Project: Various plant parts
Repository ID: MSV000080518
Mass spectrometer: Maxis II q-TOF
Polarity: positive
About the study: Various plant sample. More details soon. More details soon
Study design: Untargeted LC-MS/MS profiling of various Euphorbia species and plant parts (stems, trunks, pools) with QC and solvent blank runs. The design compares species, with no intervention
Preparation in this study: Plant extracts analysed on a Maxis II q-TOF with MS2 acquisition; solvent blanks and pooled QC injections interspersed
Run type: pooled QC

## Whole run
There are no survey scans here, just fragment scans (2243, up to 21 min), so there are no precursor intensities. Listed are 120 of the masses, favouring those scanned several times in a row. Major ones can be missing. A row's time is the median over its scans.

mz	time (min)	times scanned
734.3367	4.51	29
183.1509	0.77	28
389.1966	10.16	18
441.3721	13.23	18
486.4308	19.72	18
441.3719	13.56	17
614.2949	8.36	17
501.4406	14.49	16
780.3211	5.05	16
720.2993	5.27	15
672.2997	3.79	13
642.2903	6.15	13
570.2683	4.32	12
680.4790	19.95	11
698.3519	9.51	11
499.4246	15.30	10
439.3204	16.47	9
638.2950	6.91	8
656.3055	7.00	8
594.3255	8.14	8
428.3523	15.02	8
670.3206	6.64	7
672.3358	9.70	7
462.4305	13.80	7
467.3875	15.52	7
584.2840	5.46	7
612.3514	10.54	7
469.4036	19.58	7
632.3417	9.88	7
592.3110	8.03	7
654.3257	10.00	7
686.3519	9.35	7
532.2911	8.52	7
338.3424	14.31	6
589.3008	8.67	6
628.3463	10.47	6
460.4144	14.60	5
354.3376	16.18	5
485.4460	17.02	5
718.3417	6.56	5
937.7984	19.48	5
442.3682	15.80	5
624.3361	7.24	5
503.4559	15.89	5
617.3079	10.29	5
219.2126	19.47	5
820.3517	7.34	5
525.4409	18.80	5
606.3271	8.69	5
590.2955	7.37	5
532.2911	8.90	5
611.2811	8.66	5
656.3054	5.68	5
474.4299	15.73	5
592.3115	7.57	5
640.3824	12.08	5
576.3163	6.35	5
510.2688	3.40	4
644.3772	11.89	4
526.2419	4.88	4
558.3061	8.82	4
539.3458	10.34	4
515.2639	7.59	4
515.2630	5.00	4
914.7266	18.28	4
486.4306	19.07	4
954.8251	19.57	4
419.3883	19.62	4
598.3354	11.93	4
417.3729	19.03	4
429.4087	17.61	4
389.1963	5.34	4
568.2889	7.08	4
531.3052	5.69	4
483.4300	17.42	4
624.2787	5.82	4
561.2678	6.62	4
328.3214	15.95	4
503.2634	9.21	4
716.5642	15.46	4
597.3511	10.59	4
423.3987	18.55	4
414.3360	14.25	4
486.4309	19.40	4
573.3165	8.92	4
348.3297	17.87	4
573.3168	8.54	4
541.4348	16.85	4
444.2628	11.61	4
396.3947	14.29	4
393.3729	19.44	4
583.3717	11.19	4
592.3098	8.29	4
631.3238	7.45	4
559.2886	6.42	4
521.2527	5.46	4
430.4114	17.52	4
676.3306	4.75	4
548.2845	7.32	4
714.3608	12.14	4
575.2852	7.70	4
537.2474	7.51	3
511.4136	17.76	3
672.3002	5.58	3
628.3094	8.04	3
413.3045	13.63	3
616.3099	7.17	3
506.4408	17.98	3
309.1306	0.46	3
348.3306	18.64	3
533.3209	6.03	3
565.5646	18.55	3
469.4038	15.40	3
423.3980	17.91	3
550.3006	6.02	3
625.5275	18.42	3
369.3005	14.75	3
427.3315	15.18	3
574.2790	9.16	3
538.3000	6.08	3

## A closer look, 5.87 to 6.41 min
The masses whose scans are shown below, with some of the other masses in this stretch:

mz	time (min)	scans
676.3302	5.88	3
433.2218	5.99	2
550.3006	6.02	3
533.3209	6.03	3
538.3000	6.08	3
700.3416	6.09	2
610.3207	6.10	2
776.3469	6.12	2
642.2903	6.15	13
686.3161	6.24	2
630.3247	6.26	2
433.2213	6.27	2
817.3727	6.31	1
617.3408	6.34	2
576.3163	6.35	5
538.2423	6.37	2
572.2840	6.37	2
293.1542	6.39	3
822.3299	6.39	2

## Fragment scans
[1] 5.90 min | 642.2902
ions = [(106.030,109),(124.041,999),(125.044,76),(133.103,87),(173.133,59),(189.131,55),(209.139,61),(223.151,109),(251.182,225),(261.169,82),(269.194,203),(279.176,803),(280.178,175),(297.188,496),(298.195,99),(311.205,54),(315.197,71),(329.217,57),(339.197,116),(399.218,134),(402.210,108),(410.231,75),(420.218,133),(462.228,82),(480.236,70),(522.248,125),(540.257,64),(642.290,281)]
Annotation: [M+H]+ of C34H43NO11; a weak lead is C=C1C(OC(C)=O)CC(OC(=O)c2cccnc2)C(C)(C)C=CC(C)C(=O)C2(OC(C)=O)CC(C)C(OC(C)=O)C2C1OC(C)=O or something close to it. (p = 0.51). Likely class: Prenol lipids.
Assigned peaks: 106.030 C6H4NO+; 124.041 C6H6NO2+; 133.103 C10H13+; 173.133 C13H17+; 209.139 C9H21O5+; 223.151 C10H23O5+; 251.182 C12H27O5+; 261.169 C13H25O5+; 297.188 C13H29O7+; 311.205 C14H31O7+; 402.210 C19H32NO8+; 410.231 C25H32NO4+; 462.228 C28H32NO5+ (C6H12O6 lost); 480.236 C28H34NO6+ (C6H10O5 lost); 522.248 C30H36NO7+ (C4H8O4 lost); 540.257 C30H38NO8+ (C4H6O3 lost); 642.290 precursor
Chance of each structure for C34H43NO11 [M+H]+: C=C1C(OC(C)=O)CC(OC(=O)c2cccnc2)C(C)(C)C=CC(C)C(=O)C2(OC(C)=O)CC(C)C(OC(C)=O)C2C1OC(C)=O, p=0.27; C=C1CC(OC(C)=O)C(OC(=O)c2cccnc2)C(C)(C)C=CC(C)C(=O)C2(OC(C)=O)CC(C)C(OC(C)=O)C2C1OC(C)=O, p=0.07; not listed, p=0.66

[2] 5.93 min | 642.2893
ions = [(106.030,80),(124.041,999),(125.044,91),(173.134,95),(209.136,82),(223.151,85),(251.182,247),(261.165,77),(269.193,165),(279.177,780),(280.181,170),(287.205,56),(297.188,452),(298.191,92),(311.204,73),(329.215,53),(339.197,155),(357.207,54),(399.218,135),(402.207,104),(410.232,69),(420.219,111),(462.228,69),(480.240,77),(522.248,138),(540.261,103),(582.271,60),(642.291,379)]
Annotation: [M+H]+ of C34H43NO11; a weak lead is C=C1C(OC(C)=O)CC(OC(=O)c2cccnc2)C(C)(C)C=CC(C)C(=O)C2(OC(C)=O)CC(C)C(OC(C)=O)C2C1OC(C)=O or something close to it. (p = 0.51). Likely class: Prenol lipids.
Assigned peaks: 106.030 C6H4NO+; 124.041 C6H6NO2+; 173.134 C13H17+; 209.136 C9H21O5+; 251.182 C12H27O5+; 261.165 C20H21+; 279.177 C13H27O6+; 311.204 C14H31O7+; 410.232 C25H32NO4+; 462.228 C28H32NO5+ (C6H12O6 lost); 480.240 C28H34NO6+ (C6H10O5 lost); 522.248 C30H36NO7+ (C4H8O4 lost); 540.261 C30H38NO8+ (C4H6O3 lost); 582.271 C32H40NO9+ (C2H4O2 lost); 642.291 precursor
Chance of each structure for C34H43NO11 [M+H]+: C=C1C(OC(C)=O)CC(OC(=O)c2cccnc2)C(C)(C)C=CC(C)C(=O)C2(OC(C)=O)CC(C)C(OC(C)=O)C2C1OC(C)=O, p=0.27; C=C1CC(OC(C)=O)C(OC(=O)c2cccnc2)C(C)(C)C=CC(C)C(=O)C2(OC(C)=O)CC(C)C(OC(C)=O)C2C1OC(C)=O, p=0.07; not listed, p=0.66

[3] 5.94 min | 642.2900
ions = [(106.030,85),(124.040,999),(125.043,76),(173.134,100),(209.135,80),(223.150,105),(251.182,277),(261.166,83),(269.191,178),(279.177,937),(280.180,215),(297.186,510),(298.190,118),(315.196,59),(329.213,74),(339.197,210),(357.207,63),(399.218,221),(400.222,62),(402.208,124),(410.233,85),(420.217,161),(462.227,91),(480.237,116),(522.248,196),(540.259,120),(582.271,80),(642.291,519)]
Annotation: [M+H]+ of C34H43NO11; a weak lead is C=C1C(OC(C)=O)CC(OC(=O)c2cccnc2)C(C)(C)C=CC(C)C(=O)C2(OC(C)=O)CC(C)C(OC(C)=O)C2C1OC(C)=O or something close to it. (p = 0.51). Likely class: Prenol lipids.
Assigned peaks: 106.030 C6H4NO+; 124.040 C6H6NO2+; 173.134 C13H17+; 223.150 C17H19+; 251.182 C12H27O5+; 261.166 C13H25O5+; 269.191 C19H25O+; 297.186 C20H25O2+; 315.196 C20H27O3+; 462.227 C28H32NO5+ (C6H12O6 lost); 480.237 C28H34NO6+ (C6H10O5 lost); 522.248 C30H36NO7+ (C4H8O4 lost); 540.259 C30H38NO8+ (C4H6O3 lost); 582.271 C32H40NO9+ (C2H4O2 lost); 642.291 precursor
Chance of each structure for C34H43NO11 [M+H]+: C=C1C(OC(C)=O)CC(OC(=O)c2cccnc2)C(C)(C)C=CC(C)C(=O)C2(OC(C)=O)CC(C)C(OC(C)=O)C2C1OC(C)=O, p=0.27; C=C1CC(OC(C)=O)C(OC(=O)c2cccnc2)C(C)(C)C=CC(C)C(=O)C2(OC(C)=O)CC(C)C(OC(C)=O)C2C1OC(C)=O, p=0.07; not listed, p=0.66

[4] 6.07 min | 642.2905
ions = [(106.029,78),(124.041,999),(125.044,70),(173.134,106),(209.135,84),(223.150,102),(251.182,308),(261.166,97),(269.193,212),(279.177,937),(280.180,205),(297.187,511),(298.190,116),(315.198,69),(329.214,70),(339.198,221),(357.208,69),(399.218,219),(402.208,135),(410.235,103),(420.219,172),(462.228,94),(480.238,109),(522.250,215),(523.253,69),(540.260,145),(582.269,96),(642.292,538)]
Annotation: [M+H]+ of C34H43NO11; a weak lead is C=C1C(OC(C)=O)CC(OC(=O)c2cccnc2)C(C)(C)C=CC(C)C(=O)C2(OC(C)=O)CC(C)C(OC(C)=O)C2C1OC(C)=O or something close to it. (p = 0.51). Likely class: Prenol lipids.
Assigned peaks: 106.029 C6H4NO+; 124.041 C6H6NO2+; 251.182 C12H27O5+; 269.193 C19H25O+; 279.177 C13H27O6+; 462.228 C28H32NO5+ (C6H12O6 lost); 480.238 C28H34NO6+ (C6H10O5 lost); 522.250 C30H36NO7+ (C4H8O4 lost); 540.260 C30H38NO8+ (C4H6O3 lost); 582.269 C32H40NO9+ (C2H4O2 lost); 642.292 precursor
Chance of each structure for C34H43NO11 [M+H]+: C=C1C(OC(C)=O)CC(OC(=O)c2cccnc2)C(C)(C)C=CC(C)C(=O)C2(OC(C)=O)CC(C)C(OC(C)=O)C2C1OC(C)=O, p=0.27; C=C1CC(OC(C)=O)C(OC(=O)c2cccnc2)C(C)(C)C=CC(C)C(=O)C2(OC(C)=O)CC(C)C(OC(C)=O)C2C1OC(C)=O, p=0.07; not listed, p=0.66

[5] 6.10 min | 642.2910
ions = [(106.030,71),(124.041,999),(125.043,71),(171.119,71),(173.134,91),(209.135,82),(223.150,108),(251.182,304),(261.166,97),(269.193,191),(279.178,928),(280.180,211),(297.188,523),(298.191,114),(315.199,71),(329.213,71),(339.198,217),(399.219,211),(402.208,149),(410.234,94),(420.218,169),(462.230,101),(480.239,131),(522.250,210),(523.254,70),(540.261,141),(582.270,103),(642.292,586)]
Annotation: Composition C34H44NO11+; not identified further. (p = 0.99). Likely class: Prenol lipids.
Assigned peaks: 106.030 C6H4NO+; 251.182 C12H27O5+; 269.193 C19H25O+; 279.178 C13H27O6+; 480.239 C28H34NO6+ (C6H10O5 lost); 522.250 C30H36NO7+ (C4H8O4 lost); 540.261 C30H38NO8+ (C4H6O3 lost); 582.270 C32H40NO9+ (C2H4O2 lost); 642.292 precursor

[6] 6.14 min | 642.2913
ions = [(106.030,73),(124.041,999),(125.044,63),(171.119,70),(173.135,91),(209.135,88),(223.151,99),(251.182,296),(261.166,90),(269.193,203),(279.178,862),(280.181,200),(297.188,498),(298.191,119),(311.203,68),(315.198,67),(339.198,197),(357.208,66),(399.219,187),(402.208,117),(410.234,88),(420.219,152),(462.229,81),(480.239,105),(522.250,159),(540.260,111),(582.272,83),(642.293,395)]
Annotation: Composition C34H44NO11+; not identified further. (p = 0.99). Likely class: Prenol lipids.
Assigned peaks: 106.030 C6H4NO+; 251.182 C12H27O5+; 261.166 C20H21+; 279.178 C13H27O6+; 297.188 C13H29O7+; 462.229 C28H32NO5+ (C6H12O6 lost); 480.239 C28H34NO6+ (C6H10O5 lost); 522.250 C30H36NO7+ (C4H8O4 lost); 540.260 C30H38NO8+ (C4H6O3 lost); 582.272 C32H40NO9+ (C2H4O2 lost); 642.293 precursor

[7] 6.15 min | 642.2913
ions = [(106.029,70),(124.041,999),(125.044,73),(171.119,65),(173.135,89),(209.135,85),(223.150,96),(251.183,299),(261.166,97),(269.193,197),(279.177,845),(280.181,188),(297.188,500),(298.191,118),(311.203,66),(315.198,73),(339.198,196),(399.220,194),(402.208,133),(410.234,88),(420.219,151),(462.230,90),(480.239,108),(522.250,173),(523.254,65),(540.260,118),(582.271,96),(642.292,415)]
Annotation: Composition C34H44NO11+; not identified further. (p = 0.99). Likely class: Prenol lipids.
Assigned peaks: 106.029 C6H4NO+; 251.183 C12H27O5+; 279.177 C13H27O6+; 480.239 C28H34NO6+ (C6H10O5 lost); 522.250 C30H36NO7+ (C4H8O4 lost); 540.260 C30H38NO8+ (C4H6O3 lost); 582.271 C32H40NO9+ (C2H4O2 lost); 642.292 precursor

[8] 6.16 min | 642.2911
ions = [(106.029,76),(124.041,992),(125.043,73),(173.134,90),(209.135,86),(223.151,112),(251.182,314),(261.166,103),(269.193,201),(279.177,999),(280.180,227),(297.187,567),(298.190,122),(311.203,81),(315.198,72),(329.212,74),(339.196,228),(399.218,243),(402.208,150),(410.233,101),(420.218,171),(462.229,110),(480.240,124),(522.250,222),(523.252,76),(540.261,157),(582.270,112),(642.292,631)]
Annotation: [M+H]+ of C34H43NO11; a weak lead is C=C1C(OC(C)=O)CC(OC(=O)c2cccnc2)C(C)(C)C=CC(C)C(=O)C2(OC(C)=O)CC(C)C(OC(C)=O)C2C1OC(C)=O or something close to it. (p = 0.51). Likely class: Prenol lipids.
Assigned peaks: 106.029 C6H4NO+; 124.041 C6H6NO2+; 279.177 C13H27O6+; 329.212 C21H29O3+; 339.196 C22H27O3+; 462.229 C28H32NO5+ (C6H12O6 lost); 480.240 C28H34NO6+ (C6H10O5 lost); 522.250 C30H36NO7+ (C4H8O4 lost); 540.261 C30H38NO8+ (C4H6O3 lost); 582.270 C32H40NO9+ (C2H4O2 lost); 642.292 precursor
Chance of each structure for C34H43NO11 [M+H]+: C=C1C(OC(C)=O)CC(OC(=O)c2cccnc2)C(C)(C)C=CC(C)C(=O)C2(OC(C)=O)CC(C)C(OC(C)=O)C2C1OC(C)=O, p=0.27; C=C1CC(OC(C)=O)C(OC(=O)c2cccnc2)C(C)(C)C=CC(C)C(=O)C2(OC(C)=O)CC(C)C(OC(C)=O)C2C1OC(C)=O, p=0.07; not listed, p=0.66

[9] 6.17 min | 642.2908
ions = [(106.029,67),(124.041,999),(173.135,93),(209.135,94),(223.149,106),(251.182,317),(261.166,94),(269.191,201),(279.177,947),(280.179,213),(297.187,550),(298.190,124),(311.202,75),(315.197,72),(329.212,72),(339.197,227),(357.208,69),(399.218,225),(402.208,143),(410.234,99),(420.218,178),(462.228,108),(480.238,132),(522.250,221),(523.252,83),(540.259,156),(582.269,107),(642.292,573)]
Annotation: [M+H]+ of C34H43NO11; a weak lead is C=C1C(OC(C)=O)CC(OC(=O)c2cccnc2)C(C)(C)C=CC(C)C(=O)C2(OC(C)=O)CC(C)C(OC(C)=O)C2C1OC(C)=O or something close to it. (p = 0.51). Likely class: Prenol lipids.
Assigned peaks: 106.029 C6H4NO+; 124.041 C6H6NO2+; 223.149 C17H19+; 261.166 C20H21+; 269.191 C19H25O+; 279.177 C13H27O6+; 315.197 C20H27O3+; 329.212 C21H29O3+; 462.228 C28H32NO5+ (C6H12O6 lost); 480.238 C28H34NO6+ (C6H10O5 lost); 522.250 C30H36NO7+ (C4H8O4 lost); 540.259 C30H38NO8+ (C4H6O3 lost); 582.269 C32H40NO9+ (C2H4O2 lost); 642.292 precursor
Chance of each structure for C34H43NO11 [M+H]+: C=C1C(OC(C)=O)CC(OC(=O)c2cccnc2)C(C)(C)C=CC(C)C(=O)C2(OC(C)=O)CC(C)C(OC(C)=O)C2C1OC(C)=O, p=0.27; C=C1CC(OC(C)=O)C(OC(=O)c2cccnc2)C(C)(C)C=CC(C)C(=O)C2(OC(C)=O)CC(C)C(OC(C)=O)C2C1OC(C)=O, p=0.07; not listed, p=0.66

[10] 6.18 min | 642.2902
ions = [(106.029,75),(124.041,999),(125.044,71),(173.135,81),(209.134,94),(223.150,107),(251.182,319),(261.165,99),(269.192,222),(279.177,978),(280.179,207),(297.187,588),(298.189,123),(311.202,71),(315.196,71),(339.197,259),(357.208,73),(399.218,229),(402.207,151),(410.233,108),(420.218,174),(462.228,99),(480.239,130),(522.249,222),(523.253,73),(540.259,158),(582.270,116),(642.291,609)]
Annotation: [M+H]+ of C34H43NO11; a weak lead is C=C1C(OC(C)=O)CC(OC(=O)c2cccnc2)C(C)(C)C=CC(C)C(=O)C2(OC(C)=O)CC(C)C(OC(C)=O)C2C1OC(C)=O or something close to it. (p = 0.51). Likely class: Prenol lipids.
Assigned peaks: 106.029 C6H4NO+; 124.041 C6H6NO2+; 209.134 C16H17+; 223.150 C17H19+; 261.165 C20H21+; 269.192 C19H25O+; 279.177 C13H27O6+; 315.196 C20H27O3+; 462.228 C28H32NO5+ (C6H12O6 lost); 480.239 C28H34NO6+ (C6H10O5 lost); 522.249 C30H36NO7+ (C4H8O4 lost); 540.259 C30H38NO8+ (C4H6O3 lost); 582.270 C32H40NO9+ (C2H4O2 lost); 642.291 precursor
Chance of each structure for C34H43NO11 [M+H]+: C=C1C(OC(C)=O)CC(OC(=O)c2cccnc2)C(C)(C)C=CC(C)C(=O)C2(OC(C)=O)CC(C)C(OC(C)=O)C2C1OC(C)=O, p=0.27; C=C1CC(OC(C)=O)C(OC(=O)c2cccnc2)C(C)(C)C=CC(C)C(=O)C2(OC(C)=O)CC(C)C(OC(C)=O)C2C1OC(C)=O, p=0.07; not listed, p=0.66

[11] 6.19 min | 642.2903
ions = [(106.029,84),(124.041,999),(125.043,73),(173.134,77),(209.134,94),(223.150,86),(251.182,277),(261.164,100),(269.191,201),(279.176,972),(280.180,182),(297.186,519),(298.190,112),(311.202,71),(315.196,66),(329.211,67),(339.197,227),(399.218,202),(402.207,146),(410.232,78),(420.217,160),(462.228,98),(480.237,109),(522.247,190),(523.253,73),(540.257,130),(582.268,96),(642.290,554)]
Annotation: [M+H]+ of C34H43NO11; a weak lead is C=C1C(OC(C)=O)CC(OC(=O)c2cccnc2)C(C)(C)C=CC(C)C(=O)C2(OC(C)=O)CC(C)C(OC(C)=O)C2C1OC(C)=O or something close to it. (p = 0.51). Likely class: Prenol lipids.
Assigned peaks: 106.029 C6H4NO+; 124.041 C6H6NO2+; 173.134 C13H17+; 209.134 C16H17+; 223.150 C17H19+; 251.182 C19H23+; 261.164 C20H21+; 269.191 C19H25O+; 297.186 C20H25O2+; 315.196 C20H27O3+; 329.211 C21H29O3+; 410.232 C25H32NO4+; 462.228 C28H32NO5+ (C6H12O6 lost); 480.237 C28H34NO6+ (C6H10O5 lost); 522.247 C30H36NO7+ (C4H8O4 lost); 540.257 C30H38NO8+ (C4H6O3 lost); 582.268 C32H40NO9+ (C2H4O2 lost); 642.290 precursor
Chance of each structure for C34H43NO11 [M+H]+: C=C1C(OC(C)=O)CC(OC(=O)c2cccnc2)C(C)(C)C=CC(C)C(=O)C2(OC(C)=O)CC(C)C(OC(C)=O)C2C1OC(C)=O, p=0.27; C=C1CC(OC(C)=O)C(OC(=O)c2cccnc2)C(C)(C)C=CC(C)C(=O)C2(OC(C)=O)CC(C)C(OC(C)=O)C2C1OC(C)=O, p=0.07; not listed, p=0.66

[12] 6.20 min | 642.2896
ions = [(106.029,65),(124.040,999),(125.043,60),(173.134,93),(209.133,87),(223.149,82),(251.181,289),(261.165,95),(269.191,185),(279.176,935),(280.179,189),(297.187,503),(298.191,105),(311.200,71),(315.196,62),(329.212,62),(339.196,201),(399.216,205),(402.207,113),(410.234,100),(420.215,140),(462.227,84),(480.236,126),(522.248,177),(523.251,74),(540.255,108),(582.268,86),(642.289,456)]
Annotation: [M+H]+ of C34H43NO11; a weak lead is C=C1C(OC(C)=O)CC(OC(=O)c2cccnc2)C(C)(C)C=CC(C)C(=O)C2(OC(C)=O)CC(C)C(OC(C)=O)C2C1OC(C)=O or something close to it. (p = 0.51). Likely class: Prenol lipids.
Assigned peaks: 106.029 C6H4NO+; 124.040 C6H6NO2+; 209.133 C16H17+; 223.149 C17H19+; 251.181 C19H23+; 261.165 C20H21+; 269.191 C19H25O+; 279.176 C20H23O+; 297.187 C20H25O2+; 311.200 C21H27O2+; 315.196 C20H27O3+; 329.212 C21H29O3+; 339.196 C22H27O3+; 399.216 C24H31O5+; 420.215 C26H30NO4+; 462.227 C28H32NO5+ (C6H12O6 lost); 480.236 C28H34NO6+ (C6H10O5 lost); 522.248 C30H36NO7+ (C4H8O4 lost); 540.255 C30H38NO8+ (C4H6O3 lost); 582.268 C32H40NO9+ (C2H4O2 lost); 642.289 precursor
Chance of each structure for C34H43NO11 [M+H]+: C=C1C(OC(C)=O)CC(OC(=O)c2cccnc2)C(C)(C)C=CC(C)C(=O)C2(OC(C)=O)CC(C)C(OC(C)=O)C2C1OC(C)=O, p=0.27; C=C1CC(OC(C)=O)C(OC(=O)c2cccnc2)C(C)(C)C=CC(C)C(=O)C2(OC(C)=O)CC(C)C(OC(C)=O)C2C1OC(C)=O, p=0.07; not listed, p=0.66

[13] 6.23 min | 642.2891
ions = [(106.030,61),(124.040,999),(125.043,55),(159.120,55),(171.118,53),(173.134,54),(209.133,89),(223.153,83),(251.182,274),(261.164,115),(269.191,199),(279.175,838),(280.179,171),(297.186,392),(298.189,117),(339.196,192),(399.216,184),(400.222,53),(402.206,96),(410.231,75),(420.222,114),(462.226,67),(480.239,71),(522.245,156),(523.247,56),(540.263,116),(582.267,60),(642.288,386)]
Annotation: [M+H]+ of C34H43NO11; a weak lead is C=C1C(OC(C)=O)CC(OC(=O)c2cccnc2)C(C)(C)C=CC(C)C(=O)C2(OC(C)=O)CC(C)C(OC(C)=O)C2C1OC(C)=O or something close to it. (p = 0.51). Likely class: Prenol lipids.
Assigned peaks: 106.030 C6H4NO+; 124.040 C6H6NO2+; 171.118 C13H15+; 173.134 C13H17+; 209.133 C16H17+; 223.153 C10H23O5+; 251.182 C19H23+; 261.164 C20H21+; 269.191 C19H25O+; 279.175 C20H23O+; 297.186 C20H25O2+; 339.196 C22H27O3+; 399.216 C24H31O5+; 402.206 C26H28NO3+; 410.231 C25H32NO4+; 420.222 C19H34NO9+; 462.226 C28H32NO5+ (C6H12O6 lost); 480.239 C28H34NO6+ (C6H10O5 lost); 522.245 C30H36NO7+ (C4H8O4 lost); 540.263 C30H38NO8+ (C4H6O3 lost); 582.267 C32H40NO9+ (C2H4O2 lost); 642.288 precursor
Chance of each structure for C34H43NO11 [M+H]+: C=C1C(OC(C)=O)CC(OC(=O)c2cccnc2)C(C)(C)C=CC(C)C(=O)C2(OC(C)=O)CC(C)C(OC(C)=O)C2C1OC(C)=O, p=0.27; C=C1CC(OC(C)=O)C(OC(=O)c2cccnc2)C(C)(C)C=CC(C)C(=O)C2(OC(C)=O)CC(C)C(OC(C)=O)C2C1OC(C)=O, p=0.07; not listed, p=0.66

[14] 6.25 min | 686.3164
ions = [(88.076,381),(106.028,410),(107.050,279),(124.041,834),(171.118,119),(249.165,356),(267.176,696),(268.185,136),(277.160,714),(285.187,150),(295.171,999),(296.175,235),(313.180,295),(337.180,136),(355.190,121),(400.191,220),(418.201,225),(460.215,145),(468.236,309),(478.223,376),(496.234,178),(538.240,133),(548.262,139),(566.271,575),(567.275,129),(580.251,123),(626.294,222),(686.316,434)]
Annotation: Ion C36H48NO12+, likely [M+H]+ of C36H47NO12; structure open. (p = 0.99).
Assigned peaks: 88.076 C4H10NO+; 106.028 C6H4NO+; 107.050 C7H7O+; 124.041 C6H6NO2+; 171.118 C13H15+; 249.165 C19H21+; 267.176 C19H23O+; 277.160 C20H21O+; 285.187 C19H25O2+; 295.171 C20H23O2+; 313.180 C20H25O3+; 337.180 C22H25O3+; 355.190 C22H27O4+; 468.236 C27H34NO6+; 538.240 C30H36NO8+ (C6H12O4 lost); 548.262 C32H38NO7+ (C4H10O5 lost); 566.271 C32H40NO8+ (C4H8O4 lost); 580.251 C32H38NO9+ (C4H10O3 lost); 626.294 C34H44NO10+ (C2H4O2 lost); 686.316 precursor

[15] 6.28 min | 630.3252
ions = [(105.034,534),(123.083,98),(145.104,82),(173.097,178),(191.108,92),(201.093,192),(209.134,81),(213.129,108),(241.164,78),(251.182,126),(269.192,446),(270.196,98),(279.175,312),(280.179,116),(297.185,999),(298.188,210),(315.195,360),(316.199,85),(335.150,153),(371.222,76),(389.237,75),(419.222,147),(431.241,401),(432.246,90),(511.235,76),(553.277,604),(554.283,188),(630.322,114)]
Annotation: Ion C34H48NO10+, likely [M+NH4]+ of C34H44O10; structure open. (p = 0.98).
Assigned peaks: 105.034 C7H5O+; 173.097 C12H13O+; 191.108 C12H15O2+; 201.093 C13H13O2+; 209.134 C16H17+; 213.129 C15H17O+; 251.182 C19H23+; 269.192 C19H25O+; 279.175 C20H23O+; 297.185 C20H25O2+; 315.195 C20H27O3+; 335.150 C18H23O6+; 371.222 C23H31O4+; 431.241 C25H35O6+ (C9H13NO4 lost); 511.235 C29H35O8+ (C5H13NO2 lost); 553.277 C32H41O8+ (C2H7NO2 lost); 630.322 precursor

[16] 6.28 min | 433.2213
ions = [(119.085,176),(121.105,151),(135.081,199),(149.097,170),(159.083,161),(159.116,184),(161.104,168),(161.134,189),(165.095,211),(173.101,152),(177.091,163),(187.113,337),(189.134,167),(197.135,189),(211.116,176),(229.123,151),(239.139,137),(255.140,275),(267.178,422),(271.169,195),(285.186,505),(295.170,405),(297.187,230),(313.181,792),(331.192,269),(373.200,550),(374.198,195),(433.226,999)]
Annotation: Tentative composition C24H33O7+. (p = 0.81).
Assigned peaks: 119.085 C9H11+; 135.081 C9H11O+; 149.097 C10H13O+; 159.116 C12H15+; 161.134 C12H17+; 177.091 C11H13O2+; 187.113 C13H15O+; 211.116 C8H19O6+; 229.123 C15H17O2+; 255.140 C17H19O2+ (C7H14O5 lost); 267.178 C12H27O6+ (C12H6O lost); 271.169 C18H23O2+ (C6H10O5 lost); 285.186 C19H25O2+ (C5H8O5 lost); 295.170 C20H23O2+ (C4H10O5 lost); 313.181 C20H25O3+ (C4H8O4 lost); 331.192 C20H27O4+ (C4H6O3 lost); 373.200 C22H29O5+ (C2H4O2 lost); 433.226 precursor

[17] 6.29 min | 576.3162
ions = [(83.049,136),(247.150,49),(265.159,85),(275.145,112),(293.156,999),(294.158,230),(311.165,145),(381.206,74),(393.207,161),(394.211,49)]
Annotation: [M+NH4]+ of C31H42O9; a weak lead is CC=C(C)C(=O)OCC1(C)C2C3C=C(COC(C)=O)CC4(O)C(=O)C(C)=CC4C3(O)C(C)CC21OC(=O)C(C)C or something close to it. (p = 0.51).
Assigned peaks: 83.049 C5H7O+; 247.150 C19H19+; 265.159 C19H21O+; 275.145 C20H19O+; 311.165 C20H23O3+; 381.206 C24H29O4+ (C7H17NO5 lost); 393.207 C18H33O9+ (C13H13N lost)
Chance of each structure for C31H42O9 [M+NH4]+: CC=C(C)C(=O)OCC1(C)C2C3C=C(COC(C)=O)CC4(O)C(=O)C(C)=CC4C3(O)C(C)CC21OC(=O)C(C)C, p=0.18; CC=C(C)C(=O)OC12CC(C)C3(O)C(C=C(COC(C)=O)CC4(O)C(=O)C(C)=CC43)C1C2(C)COC(=O)C(C)C, p=0.11; not listed, p=0.71

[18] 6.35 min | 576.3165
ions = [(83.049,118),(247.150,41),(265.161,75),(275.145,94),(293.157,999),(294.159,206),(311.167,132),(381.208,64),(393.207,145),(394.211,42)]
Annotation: [M+NH4]+ of C31H42O9; a weak lead is CC=C(C)C(=O)OCC1(C)C2C3C=C(COC(C)=O)CC4(O)C(=O)C(C)=CC4C3(O)C(C)CC21OC(=O)C(C)C or something close to it. (p = 0.51). Likely class: Prenol lipids.
Assigned peaks: 83.049 C5H7O+; 247.150 C19H19+; 293.157 C13H25O7+; 393.207 C18H33O9+ (C13H13N lost)
Chance of each structure for C31H42O9 [M+NH4]+: CC=C(C)C(=O)OCC1(C)C2C3C=C(COC(C)=O)CC4(O)C(=O)C(C)=CC4C3(O)C(C)CC21OC(=O)C(C)C, p=0.18; CC=C(C)C(=O)OC12CC(C)C3(O)C(C=C(COC(C)=O)CC4(O)C(=O)C(C)=CC43)C1C2(C)COC(=O)C(C)C, p=0.11; not listed, p=0.71

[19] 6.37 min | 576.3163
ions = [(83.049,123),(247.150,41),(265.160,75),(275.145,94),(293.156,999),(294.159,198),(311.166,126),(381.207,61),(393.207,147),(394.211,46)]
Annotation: [M+NH4]+ of C31H42O9; a weak lead is CC=C(C)C(=O)OCC1(C)C2C3C=C(COC(C)=O)CC4(O)C(=O)C(C)=CC4C3(O)C(C)CC21OC(=O)C(C)C or something close to it. (p = 0.51).
Assigned peaks: 83.049 C5H7O+; 247.150 C19H19+; 265.160 C19H21O+; 275.145 C20H19O+; 393.207 C18H33O9+ (C13H13N lost)
Chance of each structure for C31H42O9 [M+NH4]+: CC=C(C)C(=O)OCC1(C)C2C3C=C(COC(C)=O)CC4(O)C(=O)C(C)=CC4C3(O)C(C)CC21OC(=O)C(C)C, p=0.18; CC=C(C)C(=O)OC12CC(C)C3(O)C(C=C(COC(C)=O)CC4(O)C(=O)C(C)=CC43)C1C2(C)COC(=O)C(C)C, p=0.11; not listed, p=0.71

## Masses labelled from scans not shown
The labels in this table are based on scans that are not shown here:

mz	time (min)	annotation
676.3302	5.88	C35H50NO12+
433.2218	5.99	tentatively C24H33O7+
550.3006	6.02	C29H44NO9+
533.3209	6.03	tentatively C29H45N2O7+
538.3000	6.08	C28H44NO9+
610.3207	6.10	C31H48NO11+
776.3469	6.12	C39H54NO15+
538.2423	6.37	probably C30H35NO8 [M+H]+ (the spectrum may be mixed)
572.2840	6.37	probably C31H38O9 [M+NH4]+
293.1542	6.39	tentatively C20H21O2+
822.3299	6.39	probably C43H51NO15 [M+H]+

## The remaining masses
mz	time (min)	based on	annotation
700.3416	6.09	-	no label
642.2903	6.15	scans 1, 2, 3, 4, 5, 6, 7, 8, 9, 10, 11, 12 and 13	tentatively C=C1C(OC(C)=O)CC(OC(=O)c2cccnc2)C(C)(C)C=CC(C)C(=O)C2(OC(C)=O)CC(C)C(OC(C)=O)C2C1OC(C)=O or an isomer, C34H43NO11 [M+H]+
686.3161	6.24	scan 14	probably C36H47NO12 [M+H]+
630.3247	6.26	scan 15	probably C34H44O10 [M+NH4]+
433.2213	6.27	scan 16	tentatively C24H33O7+
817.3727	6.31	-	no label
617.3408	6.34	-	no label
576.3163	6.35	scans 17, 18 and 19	tentatively CC=C(C)C(=O)OCC1(C)C2C3C=C(COC(C)=O)CC4(O)C(=O)C(C)=CC4C3(O)C(C)CC21OC(=O)C(C)C or an isomer, C31H42O9 [M+NH4]+